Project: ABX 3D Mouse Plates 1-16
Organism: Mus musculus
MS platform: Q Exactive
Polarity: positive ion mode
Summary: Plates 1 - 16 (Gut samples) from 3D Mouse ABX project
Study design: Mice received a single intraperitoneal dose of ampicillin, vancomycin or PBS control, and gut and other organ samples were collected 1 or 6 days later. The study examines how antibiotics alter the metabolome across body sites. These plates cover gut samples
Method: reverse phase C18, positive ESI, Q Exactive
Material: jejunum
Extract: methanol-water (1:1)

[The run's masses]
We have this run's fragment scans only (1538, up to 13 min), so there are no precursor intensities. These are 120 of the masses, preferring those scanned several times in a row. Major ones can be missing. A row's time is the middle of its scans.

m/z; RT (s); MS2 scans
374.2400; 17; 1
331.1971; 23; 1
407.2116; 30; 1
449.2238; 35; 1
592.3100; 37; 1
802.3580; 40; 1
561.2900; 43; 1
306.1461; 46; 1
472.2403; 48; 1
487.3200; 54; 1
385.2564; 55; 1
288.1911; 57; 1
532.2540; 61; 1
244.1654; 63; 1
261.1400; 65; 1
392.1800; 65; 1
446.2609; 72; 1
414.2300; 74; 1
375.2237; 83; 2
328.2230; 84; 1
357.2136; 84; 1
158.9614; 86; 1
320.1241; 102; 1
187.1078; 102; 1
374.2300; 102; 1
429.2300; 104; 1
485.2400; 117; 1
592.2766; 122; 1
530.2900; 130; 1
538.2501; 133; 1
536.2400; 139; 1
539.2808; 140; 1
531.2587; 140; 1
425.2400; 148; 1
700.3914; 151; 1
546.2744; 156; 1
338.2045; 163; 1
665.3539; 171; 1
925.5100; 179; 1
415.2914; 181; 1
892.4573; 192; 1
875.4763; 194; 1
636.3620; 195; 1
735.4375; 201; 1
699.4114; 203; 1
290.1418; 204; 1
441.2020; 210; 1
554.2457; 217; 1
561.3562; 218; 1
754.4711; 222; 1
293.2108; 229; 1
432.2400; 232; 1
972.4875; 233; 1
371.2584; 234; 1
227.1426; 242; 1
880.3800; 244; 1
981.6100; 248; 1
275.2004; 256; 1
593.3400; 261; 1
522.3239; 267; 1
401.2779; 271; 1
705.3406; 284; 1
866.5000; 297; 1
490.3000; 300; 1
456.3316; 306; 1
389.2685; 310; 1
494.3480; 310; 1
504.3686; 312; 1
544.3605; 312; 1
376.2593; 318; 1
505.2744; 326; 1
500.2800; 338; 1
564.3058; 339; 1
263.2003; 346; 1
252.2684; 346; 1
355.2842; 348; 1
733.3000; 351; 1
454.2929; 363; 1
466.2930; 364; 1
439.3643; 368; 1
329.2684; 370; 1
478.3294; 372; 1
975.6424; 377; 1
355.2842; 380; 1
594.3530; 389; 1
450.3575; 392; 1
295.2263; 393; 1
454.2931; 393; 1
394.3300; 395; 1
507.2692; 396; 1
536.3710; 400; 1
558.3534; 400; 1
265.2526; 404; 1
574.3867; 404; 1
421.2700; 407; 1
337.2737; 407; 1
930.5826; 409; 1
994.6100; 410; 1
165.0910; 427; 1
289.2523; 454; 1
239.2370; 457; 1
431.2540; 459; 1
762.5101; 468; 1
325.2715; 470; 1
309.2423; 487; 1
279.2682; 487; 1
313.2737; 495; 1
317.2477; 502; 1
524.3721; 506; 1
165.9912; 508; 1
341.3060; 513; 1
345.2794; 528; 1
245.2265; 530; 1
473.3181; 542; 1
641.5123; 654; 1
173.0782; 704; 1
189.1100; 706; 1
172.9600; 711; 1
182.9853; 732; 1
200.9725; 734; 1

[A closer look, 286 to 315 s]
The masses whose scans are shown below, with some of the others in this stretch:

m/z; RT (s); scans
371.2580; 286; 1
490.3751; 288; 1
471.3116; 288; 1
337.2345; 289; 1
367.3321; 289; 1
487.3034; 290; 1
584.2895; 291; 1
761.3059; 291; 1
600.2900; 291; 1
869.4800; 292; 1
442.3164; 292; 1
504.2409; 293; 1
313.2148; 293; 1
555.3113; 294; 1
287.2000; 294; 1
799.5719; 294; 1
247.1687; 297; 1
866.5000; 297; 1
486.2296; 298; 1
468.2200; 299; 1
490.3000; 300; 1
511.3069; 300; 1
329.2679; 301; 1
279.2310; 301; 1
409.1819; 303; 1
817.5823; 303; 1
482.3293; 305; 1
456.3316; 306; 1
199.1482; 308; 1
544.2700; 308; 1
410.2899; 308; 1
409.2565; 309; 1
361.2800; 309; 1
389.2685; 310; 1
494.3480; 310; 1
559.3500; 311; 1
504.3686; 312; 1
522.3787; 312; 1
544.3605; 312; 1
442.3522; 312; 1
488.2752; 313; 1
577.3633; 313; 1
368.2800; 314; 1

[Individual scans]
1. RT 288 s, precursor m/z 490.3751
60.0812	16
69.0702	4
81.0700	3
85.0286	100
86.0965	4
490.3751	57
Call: Tentative composition C26H52NO7+.
Fragment ions: 60.0812: C3H10N+; 85.0286: C4H5O2+; 86.0965: C5H12N+; 490.3751: C26H52NO7+ (precursor)

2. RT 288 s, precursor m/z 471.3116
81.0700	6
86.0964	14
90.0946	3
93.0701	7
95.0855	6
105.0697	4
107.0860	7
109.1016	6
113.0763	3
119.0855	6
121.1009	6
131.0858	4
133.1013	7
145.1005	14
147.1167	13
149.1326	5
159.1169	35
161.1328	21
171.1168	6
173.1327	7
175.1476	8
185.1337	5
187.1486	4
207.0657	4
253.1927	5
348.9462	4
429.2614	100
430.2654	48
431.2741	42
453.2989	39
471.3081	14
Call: Low-mass fragments fit 173.1327 C13H17+, 171.1168 C13H15+, 161.1328 C12H17+, 159.1169 C12H15+, 147.1167 C11H15+, 133.1013 C10H13+, 121.1009 C9H13+, 119.0855 C9H11+, 109.1016 C8H13+, 107.0860 C8H11+, 95.0855 C7H11+, 93.0701 C7H9+, 86.0964 C5H12N+, 81.0700 C6H9+.

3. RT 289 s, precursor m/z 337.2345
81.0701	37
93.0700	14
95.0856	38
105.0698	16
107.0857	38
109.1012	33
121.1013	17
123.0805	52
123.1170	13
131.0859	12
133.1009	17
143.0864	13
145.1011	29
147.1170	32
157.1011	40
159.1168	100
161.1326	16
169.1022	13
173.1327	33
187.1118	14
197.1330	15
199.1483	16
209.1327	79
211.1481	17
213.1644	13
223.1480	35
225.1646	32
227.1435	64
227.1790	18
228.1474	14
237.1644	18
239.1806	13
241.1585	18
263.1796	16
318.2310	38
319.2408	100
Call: Ion C18H34NaO4+, likely [M+Na]+ of C18H34O4; structure open. A better scan would help confirm this.
Fragment ions: 81.0701: C6H9+; 93.0700: C7H9+; 95.0856: C7H11+; 105.0698: C8H9+; 107.0857: C8H11+; 109.1012: C8H13+; 121.1013: C9H13+; 123.0805: C8H11O+; 123.1170: C9H15+; 131.0859: C10H11+; 133.1009: C10H13+; 143.0864: C11H11+; 145.1011: C11H13+; 147.1170: C11H15+; 157.1011: C12H13+; 159.1168: C12H15+; 161.1326: C12H17+; 173.1327: C13H17+; 199.1483: C15H19+; 213.1644: C16H21+; 227.1790: C17H23+

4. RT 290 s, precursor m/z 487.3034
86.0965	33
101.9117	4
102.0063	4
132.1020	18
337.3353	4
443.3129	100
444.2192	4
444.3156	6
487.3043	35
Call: Neutral losses: CO2 to 443.3129. Low-mass fragments fit 132.1020 C6H14NO2+, 86.0965 C5H12N+.

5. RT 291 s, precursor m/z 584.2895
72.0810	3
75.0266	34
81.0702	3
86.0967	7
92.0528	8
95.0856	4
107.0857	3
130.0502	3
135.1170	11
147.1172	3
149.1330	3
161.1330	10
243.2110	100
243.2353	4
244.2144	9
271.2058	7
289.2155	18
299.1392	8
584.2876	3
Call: Tentative formulas, best first: C29H46NO9S+ 0.58. Assuming C29H46NO9S+: assigned ions: 289.2155 C19H29O2+, 271.2058 C19H27O+, 243.2110 C18H27+, 161.1330 C12H17+, 135.1170 C10H15+, 95.0856 C7H11+, 92.0528 C3H10NS+, 86.0967 C5H12N+, 75.0266 C3H7S+.

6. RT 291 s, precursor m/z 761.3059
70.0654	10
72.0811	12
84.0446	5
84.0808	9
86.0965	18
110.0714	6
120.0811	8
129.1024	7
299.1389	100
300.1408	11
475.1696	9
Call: Tentative composition C39H45N4O12+.
Fragment ions: 70.0654: C4H8N+; 72.0811: C4H10N+; 84.0446: C4H6NO+; 84.0808: C5H10N+; 86.0965: C5H12N+; 110.0714: C5H8N3+; 120.0811: C8H10N+; 129.1024: C6H13N2O+; 299.1389: C17H19N2O3+

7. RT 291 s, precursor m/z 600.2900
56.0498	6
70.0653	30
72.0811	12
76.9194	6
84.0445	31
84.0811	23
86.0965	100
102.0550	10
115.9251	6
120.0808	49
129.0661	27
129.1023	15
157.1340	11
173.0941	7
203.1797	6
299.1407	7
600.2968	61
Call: Tentative composition C34H39N4O6+. The selected precursor is its M+1 isotope peak.

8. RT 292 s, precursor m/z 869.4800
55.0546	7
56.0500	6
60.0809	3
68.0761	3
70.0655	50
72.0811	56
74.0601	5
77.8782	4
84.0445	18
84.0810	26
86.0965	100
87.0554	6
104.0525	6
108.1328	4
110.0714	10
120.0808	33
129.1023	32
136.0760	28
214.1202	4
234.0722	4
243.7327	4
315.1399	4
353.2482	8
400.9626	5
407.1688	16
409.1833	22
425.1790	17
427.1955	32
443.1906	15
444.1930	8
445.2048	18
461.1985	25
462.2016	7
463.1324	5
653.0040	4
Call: Low-mass fragments fit 136.0760 C8H10NO+, 129.1023 C6H13N2O+, 120.0808 C8H10N+, 110.0714 C5H8N3+, 87.0554 C3H7N2O+, 86.0965 C5H12N+, 84.0810 C5H10N+, 84.0445 C4H6NO+, 72.0811 C4H10N+, 70.0655 C4H8N+, 56.0500 C3H6N+, 55.0546 C4H7+.

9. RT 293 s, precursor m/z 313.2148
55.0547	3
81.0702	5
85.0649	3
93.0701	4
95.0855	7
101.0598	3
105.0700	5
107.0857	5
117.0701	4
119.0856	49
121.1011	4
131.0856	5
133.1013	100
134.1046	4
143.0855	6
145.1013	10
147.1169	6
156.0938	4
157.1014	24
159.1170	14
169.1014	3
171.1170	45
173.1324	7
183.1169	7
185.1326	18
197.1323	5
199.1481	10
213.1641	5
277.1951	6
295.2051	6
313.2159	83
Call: Tentative composition C21H29O2+.
Fragment ions: 81.0702: C6H9+; 93.0701: C7H9+; 95.0855: C7H11+; 105.0700: C8H9+; 107.0857: C8H11+; 117.0701: C9H9+; 119.0856: C9H11+; 131.0856: C10H11+; 133.1013: C10H13+; 143.0855: C11H11+; 145.1013: C11H13+; 147.1169: C11H15+; 157.1014: C12H13+; 159.1170: C12H15+; 171.1170: C13H15+; 173.1324: C13H17+; 183.1169: C14H15+; 185.1326: C14H17+; 197.1323: C15H17+; 199.1481: C15H19+; 213.1641: C16H21+; 277.1951: C21H25+ (loss of 2 H2O); 295.2051: C21H27O+ (loss of H2O); 313.2159: C21H29O2+ (precursor)

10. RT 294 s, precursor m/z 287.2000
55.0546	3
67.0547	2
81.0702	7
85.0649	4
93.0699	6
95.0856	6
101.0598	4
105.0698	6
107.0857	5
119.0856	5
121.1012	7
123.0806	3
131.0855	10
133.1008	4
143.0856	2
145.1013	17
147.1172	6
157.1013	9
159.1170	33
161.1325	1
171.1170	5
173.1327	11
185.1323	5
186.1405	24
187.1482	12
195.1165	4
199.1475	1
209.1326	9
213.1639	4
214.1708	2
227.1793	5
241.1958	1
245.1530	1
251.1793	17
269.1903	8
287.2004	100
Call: The ion is C19H27O2+.
Fragment ions: 55.0546: C4H7+; 67.0547: C5H7+; 81.0702: C6H9+; 85.0649: C5H9O+; 93.0699: C7H9+; 95.0856: C7H11+; 101.0598: C5H9O2+; 105.0698: C8H9+; 107.0857: C8H11+; 119.0856: C9H11+; 121.1012: C9H13+; 123.0806: C8H11O+; 131.0855: C10H11+; 133.1008: C10H13+; 143.0856: C11H11+; 145.1013: C11H13+; 147.1172: C11H15+; 157.1013: C12H13+; 159.1170: C12H15+; 161.1325: C12H17+; 171.1170: C13H15+; 173.1327: C13H17+; 185.1323: C14H17+; 186.1405: C14H18+•; 187.1482: C14H19+; 199.1475: C15H19+ (loss of C4H8O2); 209.1326: C16H17+; 213.1639: C16H21+ (loss of C3H6O2); 227.1793: C17H23+ (loss of C2H4O2); 241.1958: C18H25+ (loss of CH2O2); 245.1530: C16H21O2+ (loss of C3H6); 251.1793: C19H23+ (loss of 2 H2O); 269.1903: C19H25O+ (loss of H2O); 287.2004: C19H27O2+ (precursor)

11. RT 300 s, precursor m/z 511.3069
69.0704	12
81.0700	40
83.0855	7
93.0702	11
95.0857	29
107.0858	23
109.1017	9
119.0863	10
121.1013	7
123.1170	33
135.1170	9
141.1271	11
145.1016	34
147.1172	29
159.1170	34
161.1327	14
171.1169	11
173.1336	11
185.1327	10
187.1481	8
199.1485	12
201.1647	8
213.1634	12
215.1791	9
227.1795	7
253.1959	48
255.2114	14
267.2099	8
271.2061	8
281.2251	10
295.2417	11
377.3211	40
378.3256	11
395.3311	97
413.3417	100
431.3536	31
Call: Ion C28H47O6S+, likely [M+H-2H2O]+ of C28H50O8S; structure open. Class: Steroids and steroid derivatives.
Fragment ions: 69.0704: C5H9+; 81.0700: C6H9+; 83.0855: C6H11+; 93.0702: C7H9+; 95.0857: C7H11+; 107.0858: C8H11+; 109.1017: C8H13+; 119.0863: C9H11+; 121.1013: C9H13+; 123.1170: C9H15+; 135.1170: C10H15+; 141.1271: C9H17O+; 145.1016: C11H13+; 147.1172: C11H15+; 159.1170: C12H15+; 161.1327: C12H17+; 171.1169: C13H15+; 173.1336: C13H17+; 185.1327: C14H17+; 187.1481: C14H19+; 199.1485: C15H19+; 201.1647: C15H21+; 213.1634: C16H21+; 215.1791: C16H23+; 227.1795: C17H23+; 253.1959: C19H25+; 255.2114: C19H27+; 271.2061: C19H27O+; 295.2417: C22H31+; 413.3417: C28H45O2+ (loss of H2O4S); 431.3536: C28H47O3+ (loss of SO3)
Chance of each structure for C28H50O8S [M+H-2H2O]+: CC(CCC(C)C(C)(O)COS(=O)(=O)O)C1CCC2C3C(O)CC4CC(O)CCC4(C)C3CC(O)C12C (in silico) 0.11; none of these 0.89

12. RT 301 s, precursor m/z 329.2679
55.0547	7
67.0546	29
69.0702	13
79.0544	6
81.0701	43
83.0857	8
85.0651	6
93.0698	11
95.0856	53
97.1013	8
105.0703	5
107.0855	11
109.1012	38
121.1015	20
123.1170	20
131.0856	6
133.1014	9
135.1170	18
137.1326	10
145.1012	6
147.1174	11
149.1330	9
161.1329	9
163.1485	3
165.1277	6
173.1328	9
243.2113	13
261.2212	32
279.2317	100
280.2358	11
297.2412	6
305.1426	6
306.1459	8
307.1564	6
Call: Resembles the [M+H-H2O]+ spectrum of FA 18:1;O methyl ester (m/z 295.2632); the precursor differs by +H2O2. (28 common, 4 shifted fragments) Ion formula C19H37O4+. The link is tentative.
Fragment ions: 55.0547: C4H7+; 67.0546: C5H7+; 69.0702: C5H9+; 79.0544: C6H7+; 81.0701: C6H9+; 83.0857: C6H11+; 93.0698: C7H9+; 95.0856: C7H11+; 97.1013: C7H13+; 105.0703: C8H9+; 107.0855: C8H11+; 109.1012: C8H13+; 121.1015: C9H13+; 123.1170: C9H15+; 133.1014: C10H13+; 135.1170: C10H15+; 137.1326: C10H17+; 147.1174: C11H15+; 149.1330: C11H17+; 161.1329: C12H17+; 163.1485: C12H19+; 165.1277: C11H17O+; 279.2317: C18H31O2+

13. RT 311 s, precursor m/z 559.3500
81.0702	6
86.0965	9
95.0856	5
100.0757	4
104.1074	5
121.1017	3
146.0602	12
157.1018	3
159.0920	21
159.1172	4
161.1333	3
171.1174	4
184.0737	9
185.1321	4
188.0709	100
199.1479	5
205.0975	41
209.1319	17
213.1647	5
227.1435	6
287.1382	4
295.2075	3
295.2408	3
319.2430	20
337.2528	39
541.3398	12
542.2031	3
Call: Likely Trp-CA, CC(CCC(=O)NC(Cc1c[nH]c2ccccc12)C(=O)O)C1CCC2C3C(O)CC4CC(O)CCC4(C)C3CC(O)C12C (C35H50N2O6, [M+H-2H2O]+). Class: Steroids and steroid derivatives.
Fragment ions: 81.0702: C6H9+; 86.0965: C5H12N+; 95.0856: C7H11+; 100.0757: C5H10NO+; 104.1074: C5H14NO+; 146.0602: C9H8NO+; 159.0920: C10H11N2+ tryptophan immonium; 171.1174: C13H15+; 185.1321: C14H17+; 188.0709: C11H10NO2+ (piece *C(Cc1c[nH]c2ccccc12)C(=O)O); 199.1479: C15H19+; 205.0975: C11H13N2O2+ (piece *NC(Cc1c[nH]c2ccccc12)C(=O)O); 209.1319: C16H17+; 213.1647: C16H21+; 227.1435: C16H19O+; 319.2430: C24H31+; 337.2528: C24H33O+
Chance of each structure for C35H50N2O6 [M+H-2H2O]+: Trp-CA, CC(CCC(=O)NC(Cc1c[nH]c2ccccc12)C(=O)O)C1CCC2C3C(O)CC4CC(O)CCC4(C)C3CC(O)C12C 0.82; none of these 0.18

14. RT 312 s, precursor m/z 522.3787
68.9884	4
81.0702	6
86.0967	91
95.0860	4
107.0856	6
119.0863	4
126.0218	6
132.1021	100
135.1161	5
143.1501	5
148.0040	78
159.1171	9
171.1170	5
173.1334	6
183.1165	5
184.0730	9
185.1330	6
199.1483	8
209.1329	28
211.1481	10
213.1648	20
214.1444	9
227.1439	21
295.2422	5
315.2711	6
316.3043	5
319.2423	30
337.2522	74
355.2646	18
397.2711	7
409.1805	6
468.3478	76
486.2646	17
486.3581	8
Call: [M+H]+ of C30H51NO6: Leucocholic acid, CC(C)CC(NC(=O)CCC(C)C1CCC2C3C(O)CC4CC(O)CCC4(C)C3CC(O)C12C)C(=O)O, or an isomer much like it. Class: Steroids and steroid derivatives.
Fragment ions: 81.0702: C6H9+; 86.0967: C5H12N+; 95.0860: C7H11+; 107.0856: C8H11+; 119.0863: C9H11+; 132.1021: C6H14NO2+; 135.1161: C10H15+; 159.1171: C12H15+; 171.1170: C13H15+; 173.1334: C13H17+; 183.1165: C14H15+; 185.1330: C14H17+; 199.1483: C15H19+; 209.1329: C16H17+; 211.1481: C16H19+; 213.1648: C16H21+; 214.1444: C11H20NO3+; 227.1439: C16H19O+; 468.3478: C30H46NO3+ (loss of 3 H2O); 486.3581: C30H48NO4+ (loss of 2 H2O)
Chance of each structure for C30H51NO6 [M+H]+: Leucocholic acid, CC(C)CC(NC(=O)CCC(C)C1CCC2C3C(O)CC4CC(O)CCC4(C)C3CC(O)C12C)C(=O)O 0.08; Ile-CA, CCC(C)C(NC(=O)CCC(C)C1CCC2C3C(O)CC4CC(O)CCC4(C)C3CC(O)C12C)C(=O)O 0.06; CC(CCC(=O)NCCCCCC(=O)O)C1CCC2C3C(O)CC4CC(O)CCC4(C)C3CC(O)C12C 0.06; CCC(C)C(NC(=O)CCC(C)C1CCC2C3CC(O)C4CC(O)CCC4(C)C3CC(O)C12C)C(=O)O 0.03; COC(=O)C(NC(=O)CCC(C)C1CCC2C3C(O)CC4CC(O)CCC4(C)C3CC(O)C12C)C(C)C 0.03; none of these 0.74

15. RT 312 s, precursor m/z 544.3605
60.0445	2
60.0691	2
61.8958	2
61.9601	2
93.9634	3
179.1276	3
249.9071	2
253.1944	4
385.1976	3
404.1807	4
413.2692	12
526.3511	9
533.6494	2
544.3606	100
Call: Appears at about the same time as scan 14, and together they fit one molecule, C30H51NO6, as [M+H]+ there and [M+Na]+ here. So this ion is probably C30H51NNaO6+.
Fragment ions: 60.0445: C2H6NO+; 179.1276: C8H19O4+; 253.1944: C19H25+; 385.1976: C21H30NaO5+; 526.3511: C30H49NNaO5+ (loss of H2O); 544.3606: C30H51NNaO6+ (precursor)
Chance of each structure for C30H51NO6 [M+Na]+: Leucocholic acid, CC(C)CC(NC(=O)CCC(C)C1CCC2C3C(O)CC4CC(O)CCC4(C)C3CC(O)C12C)C(=O)O 0.13; Ile-CA, CCC(C)C(NC(=O)CCC(C)C1CCC2C3C(O)CC4CC(O)CCC4(C)C3CC(O)C12C)C(=O)O 0.08; CC(CCC(=O)NCCCCCC(=O)O)C1CCC2C3C(O)CC4CC(O)CCC4(C)C3CC(O)C12C 0.06; none of these 0.73

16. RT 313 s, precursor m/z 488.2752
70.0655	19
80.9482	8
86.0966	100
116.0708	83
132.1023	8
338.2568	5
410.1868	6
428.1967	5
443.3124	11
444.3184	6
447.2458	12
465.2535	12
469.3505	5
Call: Ion C26H38N3O6+, likely [M+H]+ of C26H37N3O6; structure open. A better scan would help confirm this.
Fragment ions: 70.0655: C4H8N+; 86.0966: C5H12N+; 116.0708: C5H10NO2+; 132.1023: C6H14NO2+
Chance of each structure for C26H37N3O6 [M+H]+: CCC(C)C(NC(=O)C(=O)Cc1ccccc1)C(=O)NC(C(=O)N1CCCC1C(=O)O)C(C)CC (in silico) 0.08; CCC(C)C(NC(=O)C(CC(C)C)NC(=O)C(=O)Cc1ccccc1)C(=O)N1CCCC1C(=O)O (in silico) 0.03; none of these 0.89

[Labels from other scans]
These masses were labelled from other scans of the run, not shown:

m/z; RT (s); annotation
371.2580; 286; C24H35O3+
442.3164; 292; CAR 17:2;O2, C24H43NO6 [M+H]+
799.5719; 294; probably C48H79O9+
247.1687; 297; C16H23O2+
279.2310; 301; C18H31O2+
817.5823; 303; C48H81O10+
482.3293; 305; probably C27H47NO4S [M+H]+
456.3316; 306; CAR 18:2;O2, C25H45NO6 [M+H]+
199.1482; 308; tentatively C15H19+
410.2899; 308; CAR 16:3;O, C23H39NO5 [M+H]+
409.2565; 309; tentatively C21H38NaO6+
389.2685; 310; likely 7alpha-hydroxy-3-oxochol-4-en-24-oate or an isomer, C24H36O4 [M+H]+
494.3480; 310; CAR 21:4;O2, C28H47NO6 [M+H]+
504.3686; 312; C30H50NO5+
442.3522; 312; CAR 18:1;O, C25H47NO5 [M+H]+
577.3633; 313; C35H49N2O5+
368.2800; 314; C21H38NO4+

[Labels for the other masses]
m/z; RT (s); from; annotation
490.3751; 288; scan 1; tentatively C26H52NO7+
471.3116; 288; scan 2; unlabelled
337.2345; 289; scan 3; probably C18H34O4 [M+Na]+
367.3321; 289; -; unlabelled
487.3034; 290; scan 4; unlabelled
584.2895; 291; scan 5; unlabelled
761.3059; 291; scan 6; tentatively C39H45N4O12+
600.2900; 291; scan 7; perhaps an isotope peak of C34H39N4O6+
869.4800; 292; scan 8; unlabelled
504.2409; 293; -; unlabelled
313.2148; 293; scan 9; tentatively C21H29O2+
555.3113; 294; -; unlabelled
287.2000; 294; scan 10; C19H27O2+
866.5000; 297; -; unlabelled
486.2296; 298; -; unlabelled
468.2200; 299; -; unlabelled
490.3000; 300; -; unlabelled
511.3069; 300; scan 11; probably C28H50O8S [M+H-2H2O]+
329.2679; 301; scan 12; C19H37O4+
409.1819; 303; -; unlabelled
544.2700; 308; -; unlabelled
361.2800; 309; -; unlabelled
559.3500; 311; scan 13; likely Trp-CA, C35H50N2O6 [M+H-2H2O]+
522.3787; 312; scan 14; Leucocholic acid or an isomer, C30H51NO6 [M+H]+
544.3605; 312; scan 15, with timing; probably [M+Na]+ of the molecule that gives 522.3787 (Leucocholic acid or an isomer)
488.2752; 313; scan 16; probably C26H37N3O6 [M+H]+

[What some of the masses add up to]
- At 312 s, 2 masses probably come from one molecule, Leucocholic acid or an isomer (C30H51NO6): 522.3787 [M+H]+ and 544.3605 [M+Na]+.